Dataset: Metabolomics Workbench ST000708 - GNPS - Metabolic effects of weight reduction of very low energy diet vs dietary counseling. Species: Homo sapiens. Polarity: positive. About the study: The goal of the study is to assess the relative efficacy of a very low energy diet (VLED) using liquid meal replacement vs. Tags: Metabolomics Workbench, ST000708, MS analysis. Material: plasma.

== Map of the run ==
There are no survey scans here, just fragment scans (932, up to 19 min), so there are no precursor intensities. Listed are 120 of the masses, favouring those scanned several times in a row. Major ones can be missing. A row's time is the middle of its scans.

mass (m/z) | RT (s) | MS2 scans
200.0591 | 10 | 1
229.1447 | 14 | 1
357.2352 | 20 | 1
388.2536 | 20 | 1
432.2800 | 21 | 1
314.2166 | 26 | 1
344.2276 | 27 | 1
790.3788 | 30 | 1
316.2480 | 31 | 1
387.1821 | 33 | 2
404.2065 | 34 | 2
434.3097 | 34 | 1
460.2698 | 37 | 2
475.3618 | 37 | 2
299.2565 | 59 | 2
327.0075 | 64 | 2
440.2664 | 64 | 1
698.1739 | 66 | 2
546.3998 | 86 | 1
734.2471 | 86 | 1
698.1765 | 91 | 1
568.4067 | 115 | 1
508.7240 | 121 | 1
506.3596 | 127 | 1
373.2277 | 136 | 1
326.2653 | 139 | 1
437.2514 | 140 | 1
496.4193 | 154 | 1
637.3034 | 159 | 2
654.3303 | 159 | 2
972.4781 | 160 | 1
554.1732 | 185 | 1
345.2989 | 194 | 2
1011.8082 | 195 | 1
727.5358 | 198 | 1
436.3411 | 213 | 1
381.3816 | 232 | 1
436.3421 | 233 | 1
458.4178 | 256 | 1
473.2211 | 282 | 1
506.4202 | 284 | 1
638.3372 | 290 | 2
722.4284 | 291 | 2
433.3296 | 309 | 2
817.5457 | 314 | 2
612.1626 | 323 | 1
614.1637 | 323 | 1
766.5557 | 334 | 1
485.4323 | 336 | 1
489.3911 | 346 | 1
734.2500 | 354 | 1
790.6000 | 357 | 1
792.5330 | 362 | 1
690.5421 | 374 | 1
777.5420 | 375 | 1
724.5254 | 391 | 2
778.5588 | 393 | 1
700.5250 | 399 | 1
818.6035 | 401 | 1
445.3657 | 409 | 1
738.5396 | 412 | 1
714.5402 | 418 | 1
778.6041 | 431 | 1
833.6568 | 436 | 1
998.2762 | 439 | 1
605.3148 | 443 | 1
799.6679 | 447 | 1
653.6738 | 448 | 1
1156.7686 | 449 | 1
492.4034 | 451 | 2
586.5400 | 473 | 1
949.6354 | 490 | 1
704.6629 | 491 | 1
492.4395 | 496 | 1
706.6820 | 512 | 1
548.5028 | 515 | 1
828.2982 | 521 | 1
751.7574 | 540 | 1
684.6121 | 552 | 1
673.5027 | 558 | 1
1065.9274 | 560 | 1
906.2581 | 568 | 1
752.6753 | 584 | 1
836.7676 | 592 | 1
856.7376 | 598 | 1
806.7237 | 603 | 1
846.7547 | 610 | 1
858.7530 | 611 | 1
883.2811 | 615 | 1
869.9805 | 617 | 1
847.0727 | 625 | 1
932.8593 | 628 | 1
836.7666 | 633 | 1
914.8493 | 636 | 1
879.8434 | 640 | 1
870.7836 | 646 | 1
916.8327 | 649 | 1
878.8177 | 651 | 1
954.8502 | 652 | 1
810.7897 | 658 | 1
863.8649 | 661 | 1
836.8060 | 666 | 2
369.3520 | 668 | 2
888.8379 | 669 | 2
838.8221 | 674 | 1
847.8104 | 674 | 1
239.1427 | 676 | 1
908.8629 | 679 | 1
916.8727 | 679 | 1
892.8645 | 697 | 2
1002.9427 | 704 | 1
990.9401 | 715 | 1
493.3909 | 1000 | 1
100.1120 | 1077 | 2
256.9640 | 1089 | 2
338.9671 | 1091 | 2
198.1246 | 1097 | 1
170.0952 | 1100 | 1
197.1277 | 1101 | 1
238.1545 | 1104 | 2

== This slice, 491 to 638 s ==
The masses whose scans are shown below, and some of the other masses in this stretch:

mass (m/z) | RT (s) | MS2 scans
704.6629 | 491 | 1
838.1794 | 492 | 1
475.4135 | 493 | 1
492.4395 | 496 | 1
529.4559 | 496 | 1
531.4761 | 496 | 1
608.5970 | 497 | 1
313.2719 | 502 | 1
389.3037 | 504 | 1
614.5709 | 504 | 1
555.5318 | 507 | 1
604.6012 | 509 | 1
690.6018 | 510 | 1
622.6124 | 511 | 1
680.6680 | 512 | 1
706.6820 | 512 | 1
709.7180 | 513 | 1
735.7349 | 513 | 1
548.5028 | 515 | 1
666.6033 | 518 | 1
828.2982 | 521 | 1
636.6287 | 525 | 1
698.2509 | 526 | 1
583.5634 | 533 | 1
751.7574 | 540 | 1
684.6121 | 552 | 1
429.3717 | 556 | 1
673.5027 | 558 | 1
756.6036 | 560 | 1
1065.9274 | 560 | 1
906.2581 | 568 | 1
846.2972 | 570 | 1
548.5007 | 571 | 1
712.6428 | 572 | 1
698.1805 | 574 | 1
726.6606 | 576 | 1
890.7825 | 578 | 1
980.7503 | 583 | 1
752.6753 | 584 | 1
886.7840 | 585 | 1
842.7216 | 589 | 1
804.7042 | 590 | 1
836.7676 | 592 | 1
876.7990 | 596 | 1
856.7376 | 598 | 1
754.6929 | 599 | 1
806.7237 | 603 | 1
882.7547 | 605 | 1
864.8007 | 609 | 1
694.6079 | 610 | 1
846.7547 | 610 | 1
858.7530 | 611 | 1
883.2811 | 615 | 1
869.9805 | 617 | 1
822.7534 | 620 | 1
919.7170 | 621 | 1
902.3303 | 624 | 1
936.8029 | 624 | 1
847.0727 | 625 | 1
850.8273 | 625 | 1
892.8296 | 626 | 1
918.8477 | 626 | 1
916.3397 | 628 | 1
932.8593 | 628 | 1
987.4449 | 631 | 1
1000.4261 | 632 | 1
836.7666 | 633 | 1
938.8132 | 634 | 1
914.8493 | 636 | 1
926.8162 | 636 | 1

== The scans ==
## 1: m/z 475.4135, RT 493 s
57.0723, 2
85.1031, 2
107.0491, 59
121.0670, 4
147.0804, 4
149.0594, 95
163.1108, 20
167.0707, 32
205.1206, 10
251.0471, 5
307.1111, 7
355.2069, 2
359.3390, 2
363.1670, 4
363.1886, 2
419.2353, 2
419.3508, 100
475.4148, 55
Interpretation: Tentatively octadecyl 3-(3-tert-butyl-4-hydroxyphenyl)propanoate, CCCCCCCCCCCCCCCCCCOC(=O)CCc1ccc(O)c(C(C)(C)C)c1 or a related isomer (C31H54O3, [M+H]+). Class: Fatty Acyls.
Fragment ions: m/z 475.4148 precursor; m/z 419.3508 C27H47O3+ loss of C4H8; m/z 167.0707 C9H11O3+; m/z 163.1108 C11H15O+; m/z 149.0594 C9H9O2+; m/z 147.0804 C10H11O+; m/z 107.0491 C7H7O+

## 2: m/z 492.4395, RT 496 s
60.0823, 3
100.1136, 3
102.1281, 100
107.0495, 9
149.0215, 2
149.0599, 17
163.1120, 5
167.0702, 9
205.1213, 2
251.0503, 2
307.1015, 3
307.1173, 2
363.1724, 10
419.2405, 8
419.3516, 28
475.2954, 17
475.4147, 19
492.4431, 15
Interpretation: Elutes with scan 1, and together they fit one molecule, C31H54O3, as [M+H]+ there and [M+NH4]+ here. The ion is then C31H58NO3+.
Fragment ions: m/z 492.4431 precursor; m/z 475.4147 C31H55O3+ loss of NH3; m/z 419.3516 C27H47O3+ loss of C4H11N; m/z 167.0702 C9H11O3+; m/z 163.1120 C11H15O+; m/z 149.0599 C9H9O2+; m/z 107.0495 C7H7O+

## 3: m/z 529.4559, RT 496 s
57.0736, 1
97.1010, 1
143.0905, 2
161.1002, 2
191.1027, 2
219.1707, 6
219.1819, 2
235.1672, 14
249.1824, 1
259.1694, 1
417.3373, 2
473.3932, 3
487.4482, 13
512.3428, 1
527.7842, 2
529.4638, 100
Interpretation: Precursor loses C4H8 to 473.3932. Fragments with one fitting formula: 97.1010 C7H13+. Formula: undetermined. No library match.

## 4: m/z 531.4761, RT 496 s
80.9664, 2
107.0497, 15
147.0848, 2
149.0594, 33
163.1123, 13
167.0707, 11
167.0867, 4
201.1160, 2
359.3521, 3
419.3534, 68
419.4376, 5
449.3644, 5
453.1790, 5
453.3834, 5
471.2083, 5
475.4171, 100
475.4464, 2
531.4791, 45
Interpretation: Likely Irganox 1076, CCCCCCCCCCCCCCCCCCOC(=O)CCc1cc(C(C)(C)C)c(O)c(C(C)(C)C)c1 or a close isomer (C35H62O3, [M+H]+). Class: Fatty Acyls.
Fragment ions: m/z 531.4791 precursor; m/z 475.4171 C31H55O3+ loss of C4H8; m/z 419.3534 C27H47O3+; m/z 167.0707 C9H11O3+; m/z 163.1123 C11H15O+; m/z 149.0594 C9H9O2+; m/z 107.0497 C7H7O+

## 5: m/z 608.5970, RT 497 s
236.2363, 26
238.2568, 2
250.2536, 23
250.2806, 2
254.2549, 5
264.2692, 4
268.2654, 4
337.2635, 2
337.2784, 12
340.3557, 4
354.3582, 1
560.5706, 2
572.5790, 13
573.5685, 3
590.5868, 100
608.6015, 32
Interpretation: A weak lead: Cer 39:1;O2, C39H77NO3, [M+H]+.
Fragment ions: m/z 608.6015 precursor; m/z 590.5868 C39H76NO2+ loss of H2O; m/z 572.5790 C39H74NO+ loss of 2 H2O; m/z 264.2692 C18H34N+; m/z 250.2536 C17H32N+; m/z 236.2363 C16H30N+

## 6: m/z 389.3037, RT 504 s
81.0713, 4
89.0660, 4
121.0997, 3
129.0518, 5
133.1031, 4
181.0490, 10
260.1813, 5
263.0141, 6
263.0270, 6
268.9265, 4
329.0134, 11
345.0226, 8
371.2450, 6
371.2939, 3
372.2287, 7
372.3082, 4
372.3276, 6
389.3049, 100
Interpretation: Precursor loses H2O to 371.2939. Formula: undetermined. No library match.

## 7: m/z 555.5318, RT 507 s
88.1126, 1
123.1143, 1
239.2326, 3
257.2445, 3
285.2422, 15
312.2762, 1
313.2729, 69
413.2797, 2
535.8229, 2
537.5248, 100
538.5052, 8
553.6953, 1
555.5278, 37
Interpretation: The ion is C35H71O4+. Class: Glycerolipids.
Fragment ions: m/z 555.5278 precursor; m/z 537.5248 C35H69O3+ loss of H2O; m/z 313.2729 C19H37O3+; m/z 285.2422 C17H33O3+

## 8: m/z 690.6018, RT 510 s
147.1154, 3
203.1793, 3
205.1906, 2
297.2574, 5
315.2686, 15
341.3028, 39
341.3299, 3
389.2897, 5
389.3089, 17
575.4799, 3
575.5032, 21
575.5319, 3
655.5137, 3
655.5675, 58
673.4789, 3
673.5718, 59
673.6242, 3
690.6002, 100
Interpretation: Ion C43H80NO5+, likely [M+NH4]+ of C43H76O5; structure open. Class: Glycerolipids.
Fragment ions: m/z 690.6002 precursor; m/z 673.5718 C43H77O5+ loss of NH3; m/z 655.5675 C43H75O4+ loss of H2O + NH3; m/z 575.5032 C37H67O4+; m/z 341.3028 C21H41O3+; m/z 315.2686 C22H35O+; m/z 297.2574 C22H33+; m/z 203.1793 C15H23+

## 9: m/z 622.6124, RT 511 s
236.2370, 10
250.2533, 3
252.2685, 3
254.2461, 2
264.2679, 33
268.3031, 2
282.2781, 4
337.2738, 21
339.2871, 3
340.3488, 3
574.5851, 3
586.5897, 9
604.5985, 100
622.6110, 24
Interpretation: [M+H]+ of Cer 40:1;O2, C40H79NO3 (rule-based lipid annotation).
Fragment ions: m/z 622.6110 precursor; m/z 604.5985 C40H78NO2+ loss of H2O; m/z 586.5897 C40H76NO+ loss of 2 H2O; m/z 337.2738 C21H37O3+; m/z 264.2679 C18H34N+; m/z 236.2370 C16H30N+

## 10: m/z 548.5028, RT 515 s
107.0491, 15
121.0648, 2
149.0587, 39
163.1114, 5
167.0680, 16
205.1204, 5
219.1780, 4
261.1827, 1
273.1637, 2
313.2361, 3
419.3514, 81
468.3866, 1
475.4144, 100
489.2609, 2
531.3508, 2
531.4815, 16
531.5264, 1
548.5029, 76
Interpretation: Likely Irganox 1076, CCCCCCCCCCCCCCCCCCOC(=O)CCc1cc(C(C)(C)C)c(O)c(C(C)(C)C)c1 or a close isomer (C35H62O3, [M+NH4]+).
Fragment ions: m/z 548.5029 precursor; m/z 475.4144 C31H55O3+ loss of C4H11N; m/z 419.3514 C27H47O3+; m/z 163.1114 C11H15O+; m/z 149.0587 C9H9O2+; m/z 107.0491 C7H7O+
Structure candidates for C35H62O3 [M+NH4]+, most likely first: Irganox 1076, CCCCCCCCCCCCCCCCCCOC(=O)CCc1cc(C(C)(C)C)c(O)c(C(C)(C)C)c1 0.39; octadecyl 3-(2,3-ditert-butyl-4-hydroxyphenyl)propanoate, CCCCCCCCCCCCCCCCCCOC(=O)CCc1ccc(O)c(C(C)(C)C)c1C(C)(C)C 0.03; something else 0.58

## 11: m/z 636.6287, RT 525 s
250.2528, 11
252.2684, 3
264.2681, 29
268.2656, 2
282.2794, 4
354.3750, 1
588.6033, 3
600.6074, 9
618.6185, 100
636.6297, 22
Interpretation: A weak lead: Cer 41:1;O2, C41H81NO3, [M+H]+.
Fragment ions: m/z 636.6297 precursor; m/z 618.6185 C41H80NO2+ loss of H2O; m/z 600.6074 C41H78NO+ loss of 2 H2O; m/z 282.2794 C18H36NO+; m/z 264.2681 C18H34N+; m/z 250.2528 C17H32N+

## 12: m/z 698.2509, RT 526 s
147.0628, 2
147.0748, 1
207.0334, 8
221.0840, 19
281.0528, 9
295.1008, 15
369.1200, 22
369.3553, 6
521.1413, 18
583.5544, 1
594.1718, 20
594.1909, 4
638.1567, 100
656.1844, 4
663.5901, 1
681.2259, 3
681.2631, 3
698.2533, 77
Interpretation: Reads as siloxane background ion. A better scan would help confirm this.

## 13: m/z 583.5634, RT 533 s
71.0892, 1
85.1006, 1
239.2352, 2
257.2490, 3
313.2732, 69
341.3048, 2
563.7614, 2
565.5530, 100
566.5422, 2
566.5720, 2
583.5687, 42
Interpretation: The ion is C37H75O4+. Class: Glycerolipids.
Fragment ions: m/z 583.5687 precursor; m/z 565.5530 C37H73O3+ loss of H2O; m/z 313.2732 C19H37O3+

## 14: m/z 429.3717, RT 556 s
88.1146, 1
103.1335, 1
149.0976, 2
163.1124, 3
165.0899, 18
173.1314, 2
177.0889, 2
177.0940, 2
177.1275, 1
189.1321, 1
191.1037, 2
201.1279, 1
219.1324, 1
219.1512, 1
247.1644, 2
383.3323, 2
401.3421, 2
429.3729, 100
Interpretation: The ion is C29H49O2+.
Fragment ions: m/z 429.3729 precursor; m/z 401.3421 C27H45O2+ loss of C2H4; m/z 383.3323 C27H43O+ loss of C2H6O; m/z 201.1279 C14H17O+; m/z 177.1275 C12H17O+; m/z 173.1314 C13H17+; m/z 165.0899 C10H13O2+; m/z 163.1124 C11H15O+

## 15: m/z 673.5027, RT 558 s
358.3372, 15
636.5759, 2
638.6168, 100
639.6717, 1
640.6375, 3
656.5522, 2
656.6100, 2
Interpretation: Reads as inorganic or metal-containing ion.

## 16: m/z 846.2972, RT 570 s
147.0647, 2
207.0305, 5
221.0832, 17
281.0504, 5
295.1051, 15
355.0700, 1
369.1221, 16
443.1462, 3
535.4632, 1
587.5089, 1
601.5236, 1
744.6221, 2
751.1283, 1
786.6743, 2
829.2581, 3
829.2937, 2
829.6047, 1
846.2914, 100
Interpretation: Reads as siloxane background ion.

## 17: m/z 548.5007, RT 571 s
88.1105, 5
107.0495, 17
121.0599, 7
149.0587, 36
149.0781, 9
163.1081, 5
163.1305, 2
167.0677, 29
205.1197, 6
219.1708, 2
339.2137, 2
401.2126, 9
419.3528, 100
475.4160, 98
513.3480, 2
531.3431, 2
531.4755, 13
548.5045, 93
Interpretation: Likely Irganox 1076, CCCCCCCCCCCCCCCCCCOC(=O)CCc1cc(C(C)(C)C)c(O)c(C(C)(C)C)c1 or a close isomer (C35H62O3, [M+NH4]+). Class: Fatty Acyls.
Fragment ions: m/z 548.5045 precursor; m/z 531.4755 C35H63O3+ loss of NH3; m/z 475.4160 C31H55O3+ loss of C4H11N; m/z 419.3528 C27H47O3+; m/z 149.0587 C9H9O2+; m/z 107.0495 C7H7O+
Structure candidates for C35H62O3 [M+NH4]+, most likely first: Irganox 1076, CCCCCCCCCCCCCCCCCCOC(=O)CCc1cc(C(C)(C)C)c(O)c(C(C)(C)C)c1 0.38; octadecyl 3-(2,3-ditert-butyl-4-hydroxyphenyl)propanoate, CCCCCCCCCCCCCCCCCCOC(=O)CCc1ccc(O)c(C(C)(C)C)c1C(C)(C)C 0.03; something else 0.59

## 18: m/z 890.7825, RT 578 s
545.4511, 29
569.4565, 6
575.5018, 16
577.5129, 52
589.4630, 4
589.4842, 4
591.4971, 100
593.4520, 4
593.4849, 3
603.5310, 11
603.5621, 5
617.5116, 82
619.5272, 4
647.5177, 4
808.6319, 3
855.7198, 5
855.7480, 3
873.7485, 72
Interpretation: Ion formula probably C55H104NO7+.
Fragment ions: m/z 873.7485 C55H101O7+ loss of NH3; m/z 617.5116 C39H69O5+; m/z 603.5310 C39H71O4+; m/z 591.4971 C37H67O5+; m/z 589.4842 C37H65O5+; m/z 575.5018 C37H67O4+

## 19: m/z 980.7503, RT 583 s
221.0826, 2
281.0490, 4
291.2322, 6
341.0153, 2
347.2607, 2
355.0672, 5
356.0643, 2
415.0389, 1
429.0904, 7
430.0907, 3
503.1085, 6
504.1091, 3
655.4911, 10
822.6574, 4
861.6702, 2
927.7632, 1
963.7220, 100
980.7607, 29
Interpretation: Ion formula probably C58H103NNaO9+. Another ion of the same compound would help confirm this.
Fragment ions: m/z 980.7607 precursor; m/z 963.7220 C58H100NaO9+ loss of NH3; m/z 291.2322 C19H31O2+

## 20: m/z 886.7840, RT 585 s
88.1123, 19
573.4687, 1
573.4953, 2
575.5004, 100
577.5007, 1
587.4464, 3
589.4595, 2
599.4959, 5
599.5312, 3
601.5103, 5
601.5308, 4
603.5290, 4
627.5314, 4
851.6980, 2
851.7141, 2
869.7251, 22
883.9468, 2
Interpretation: Ion formula probably C56H104NO6+. The call may need more than this one scan.
Fragment ions: m/z 627.5314 C41H71O4+; m/z 575.5004 C37H67O4+

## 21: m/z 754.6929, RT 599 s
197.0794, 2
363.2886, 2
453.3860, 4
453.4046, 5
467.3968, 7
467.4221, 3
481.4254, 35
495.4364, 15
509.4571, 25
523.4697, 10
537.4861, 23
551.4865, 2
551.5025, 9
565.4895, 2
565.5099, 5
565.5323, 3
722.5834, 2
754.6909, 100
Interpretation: The ion is C46H92NO6+.
Fragment ions: m/z 754.6909 precursor; m/z 551.5025 C35H67O4+; m/z 537.4861 C34H65O4+; m/z 523.4697 C33H63O4+; m/z 509.4571 C32H61O4+; m/z 481.4254 C30H57O4+; m/z 363.2886 C23H39O3+; m/z 197.0794 C10H13O4+

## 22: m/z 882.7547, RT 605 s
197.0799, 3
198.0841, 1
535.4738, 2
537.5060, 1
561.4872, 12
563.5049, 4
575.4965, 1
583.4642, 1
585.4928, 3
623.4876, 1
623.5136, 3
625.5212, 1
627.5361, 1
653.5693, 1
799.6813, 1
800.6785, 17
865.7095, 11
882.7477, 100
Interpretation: The ion is C56H100NO6+. Class: Glycerolipids.
Fragment ions: m/z 882.7477 precursor; m/z 800.6785 C50H90NO6+ loss of C6H10; m/z 799.6813 C51H91O6+ loss of C5H9N; m/z 653.5693 C40H77O6+; m/z 627.5361 C41H71O4+; m/z 625.5212 C41H69O4+; m/z 623.5136 C37H69NO6+•; m/z 563.5049 C36H67O4+; m/z 561.4872 C36H65O4+; m/z 537.5060 C38H65O+; m/z 197.0799 C10H13O4+

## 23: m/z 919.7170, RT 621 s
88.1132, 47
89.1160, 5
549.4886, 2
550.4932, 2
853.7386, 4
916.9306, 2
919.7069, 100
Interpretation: Ion formula probably C57H100KO6+. Another ion of the same compound would help confirm this.

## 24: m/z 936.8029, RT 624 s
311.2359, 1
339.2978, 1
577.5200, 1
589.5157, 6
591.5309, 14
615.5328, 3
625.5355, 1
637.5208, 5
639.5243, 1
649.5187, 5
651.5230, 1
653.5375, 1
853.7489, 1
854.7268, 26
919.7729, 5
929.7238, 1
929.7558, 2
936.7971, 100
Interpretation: The ion is C60H106NO6+. Class: Glycerolipids.
Fragment ions: m/z 936.7971 precursor; m/z 919.7729 C60H103O6+ loss of NH3; m/z 854.7268 C54H96NO6+ loss of C6H10; m/z 649.5187 C43H69O4+; m/z 637.5208 C42H69O4+; m/z 615.5328 C40H71O4+; m/z 591.5309 C38H71O4+; m/z 589.5157 C38H69O4+

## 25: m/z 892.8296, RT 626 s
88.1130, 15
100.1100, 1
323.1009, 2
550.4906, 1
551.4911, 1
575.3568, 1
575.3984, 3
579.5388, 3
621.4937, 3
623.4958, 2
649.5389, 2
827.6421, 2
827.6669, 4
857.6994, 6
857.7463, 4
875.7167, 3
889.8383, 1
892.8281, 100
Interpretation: Ion formula probably C56H110NO6+.

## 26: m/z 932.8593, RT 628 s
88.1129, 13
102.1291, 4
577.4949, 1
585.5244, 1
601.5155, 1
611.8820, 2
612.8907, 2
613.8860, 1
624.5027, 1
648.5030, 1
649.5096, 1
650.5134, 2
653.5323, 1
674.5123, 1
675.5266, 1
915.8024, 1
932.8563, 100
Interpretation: Ion formula probably C59H114NO6+. A better scan would help confirm this.

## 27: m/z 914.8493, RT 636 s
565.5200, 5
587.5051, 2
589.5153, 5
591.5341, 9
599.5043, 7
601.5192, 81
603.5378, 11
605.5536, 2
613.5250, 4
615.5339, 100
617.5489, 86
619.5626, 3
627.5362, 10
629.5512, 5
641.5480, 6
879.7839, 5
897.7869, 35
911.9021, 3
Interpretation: Formula: undetermined. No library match. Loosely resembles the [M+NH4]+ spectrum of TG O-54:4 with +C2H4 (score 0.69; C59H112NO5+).

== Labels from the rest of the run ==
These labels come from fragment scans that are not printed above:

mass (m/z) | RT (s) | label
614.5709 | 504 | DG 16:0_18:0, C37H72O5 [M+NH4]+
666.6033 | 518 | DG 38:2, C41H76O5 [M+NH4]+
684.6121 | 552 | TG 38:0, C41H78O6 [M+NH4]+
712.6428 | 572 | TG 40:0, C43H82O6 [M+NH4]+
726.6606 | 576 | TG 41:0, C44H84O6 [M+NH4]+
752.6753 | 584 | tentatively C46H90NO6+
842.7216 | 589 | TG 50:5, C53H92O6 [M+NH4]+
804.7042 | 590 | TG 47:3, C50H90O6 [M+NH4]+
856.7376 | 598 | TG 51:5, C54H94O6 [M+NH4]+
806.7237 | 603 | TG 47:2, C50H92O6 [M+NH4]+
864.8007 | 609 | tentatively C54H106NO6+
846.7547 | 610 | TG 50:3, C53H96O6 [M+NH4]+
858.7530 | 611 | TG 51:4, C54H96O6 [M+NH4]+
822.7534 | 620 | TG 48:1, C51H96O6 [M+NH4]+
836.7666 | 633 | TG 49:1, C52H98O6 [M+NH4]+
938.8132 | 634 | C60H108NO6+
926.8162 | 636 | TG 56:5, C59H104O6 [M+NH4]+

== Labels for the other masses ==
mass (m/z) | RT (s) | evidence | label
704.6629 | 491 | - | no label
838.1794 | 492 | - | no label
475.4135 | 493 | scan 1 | tentatively octadecyl 3-(3-tert-butyl-4-hydroxyphenyl)propanoate or an isomer, C31H54O3 [M+H]+, usually a lab contaminant
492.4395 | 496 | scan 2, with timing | probably [M+NH4]+ of the molecule that gives 475.4135 (C31H54O3), usually a lab contaminant
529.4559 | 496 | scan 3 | no label
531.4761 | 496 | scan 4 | likely Irganox 1076 or an isomer, C35H62O3 [M+H]+, usually a lab contaminant
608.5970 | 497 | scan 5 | tentatively Cer 39:1;O2, C39H77NO3 [M+H]+
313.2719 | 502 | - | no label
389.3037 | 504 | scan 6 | no label
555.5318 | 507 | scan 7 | C35H71O4+
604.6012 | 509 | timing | probably [M+H-H2O]+ of the molecule that gives 622.6124 (Cer 40:1;O2)
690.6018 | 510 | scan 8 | probably C43H76O5 [M+NH4]+
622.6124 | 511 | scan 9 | Cer 40:1;O2, C40H79NO3 [M+H]+
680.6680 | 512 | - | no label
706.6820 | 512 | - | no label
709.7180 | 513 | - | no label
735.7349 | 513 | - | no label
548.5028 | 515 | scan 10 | likely Irganox 1076 or an isomer, C35H62O3 [M+NH4]+, usually a lab contaminant
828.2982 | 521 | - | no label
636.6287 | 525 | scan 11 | tentatively Cer 41:1;O2, C41H81NO3 [M+H]+
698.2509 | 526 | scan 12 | probably a siloxane background ion
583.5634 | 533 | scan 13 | C37H75O4+
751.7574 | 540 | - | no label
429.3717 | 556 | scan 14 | C29H49O2+
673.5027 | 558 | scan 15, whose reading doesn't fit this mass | no label
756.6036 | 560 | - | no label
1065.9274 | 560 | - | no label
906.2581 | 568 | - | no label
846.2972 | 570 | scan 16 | probably a siloxane background ion
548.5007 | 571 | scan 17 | likely Irganox 1076 or an isomer, C35H62O3 [M+NH4]+, usually a lab contaminant
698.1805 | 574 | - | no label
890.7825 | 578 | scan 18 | tentatively C55H104NO7+
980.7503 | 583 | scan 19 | tentatively C58H103NNaO9+
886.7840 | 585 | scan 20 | tentatively C56H104NO6+
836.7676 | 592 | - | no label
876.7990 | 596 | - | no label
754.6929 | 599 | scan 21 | C46H92NO6+
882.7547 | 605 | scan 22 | C56H100NO6+
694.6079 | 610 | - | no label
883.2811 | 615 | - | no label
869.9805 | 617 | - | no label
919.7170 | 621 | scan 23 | tentatively C57H100KO6+
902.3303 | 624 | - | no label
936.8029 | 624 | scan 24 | C60H106NO6+
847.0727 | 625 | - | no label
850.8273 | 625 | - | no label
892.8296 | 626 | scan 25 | tentatively C56H110NO6+
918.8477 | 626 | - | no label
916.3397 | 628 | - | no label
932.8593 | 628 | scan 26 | tentatively C59H114NO6+
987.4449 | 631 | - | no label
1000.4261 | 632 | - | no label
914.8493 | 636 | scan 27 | no label

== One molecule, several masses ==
- At 493 s, 2 masses probably come from one molecule, tentatively octadecyl 3-(3-tert-butyl-4-hydroxyphenyl)propanoate or an isomer (C31H54O3), usually a lab contaminant: 475.4135 [M+H]+ and 492.4395 [M+NH4]+.
- At 511 s, 2 masses probably come from one molecule, Cer 40:1;O2 (C40H79NO3): 622.6124 [M+H]+ and 604.6012 [M+H-H2O]+.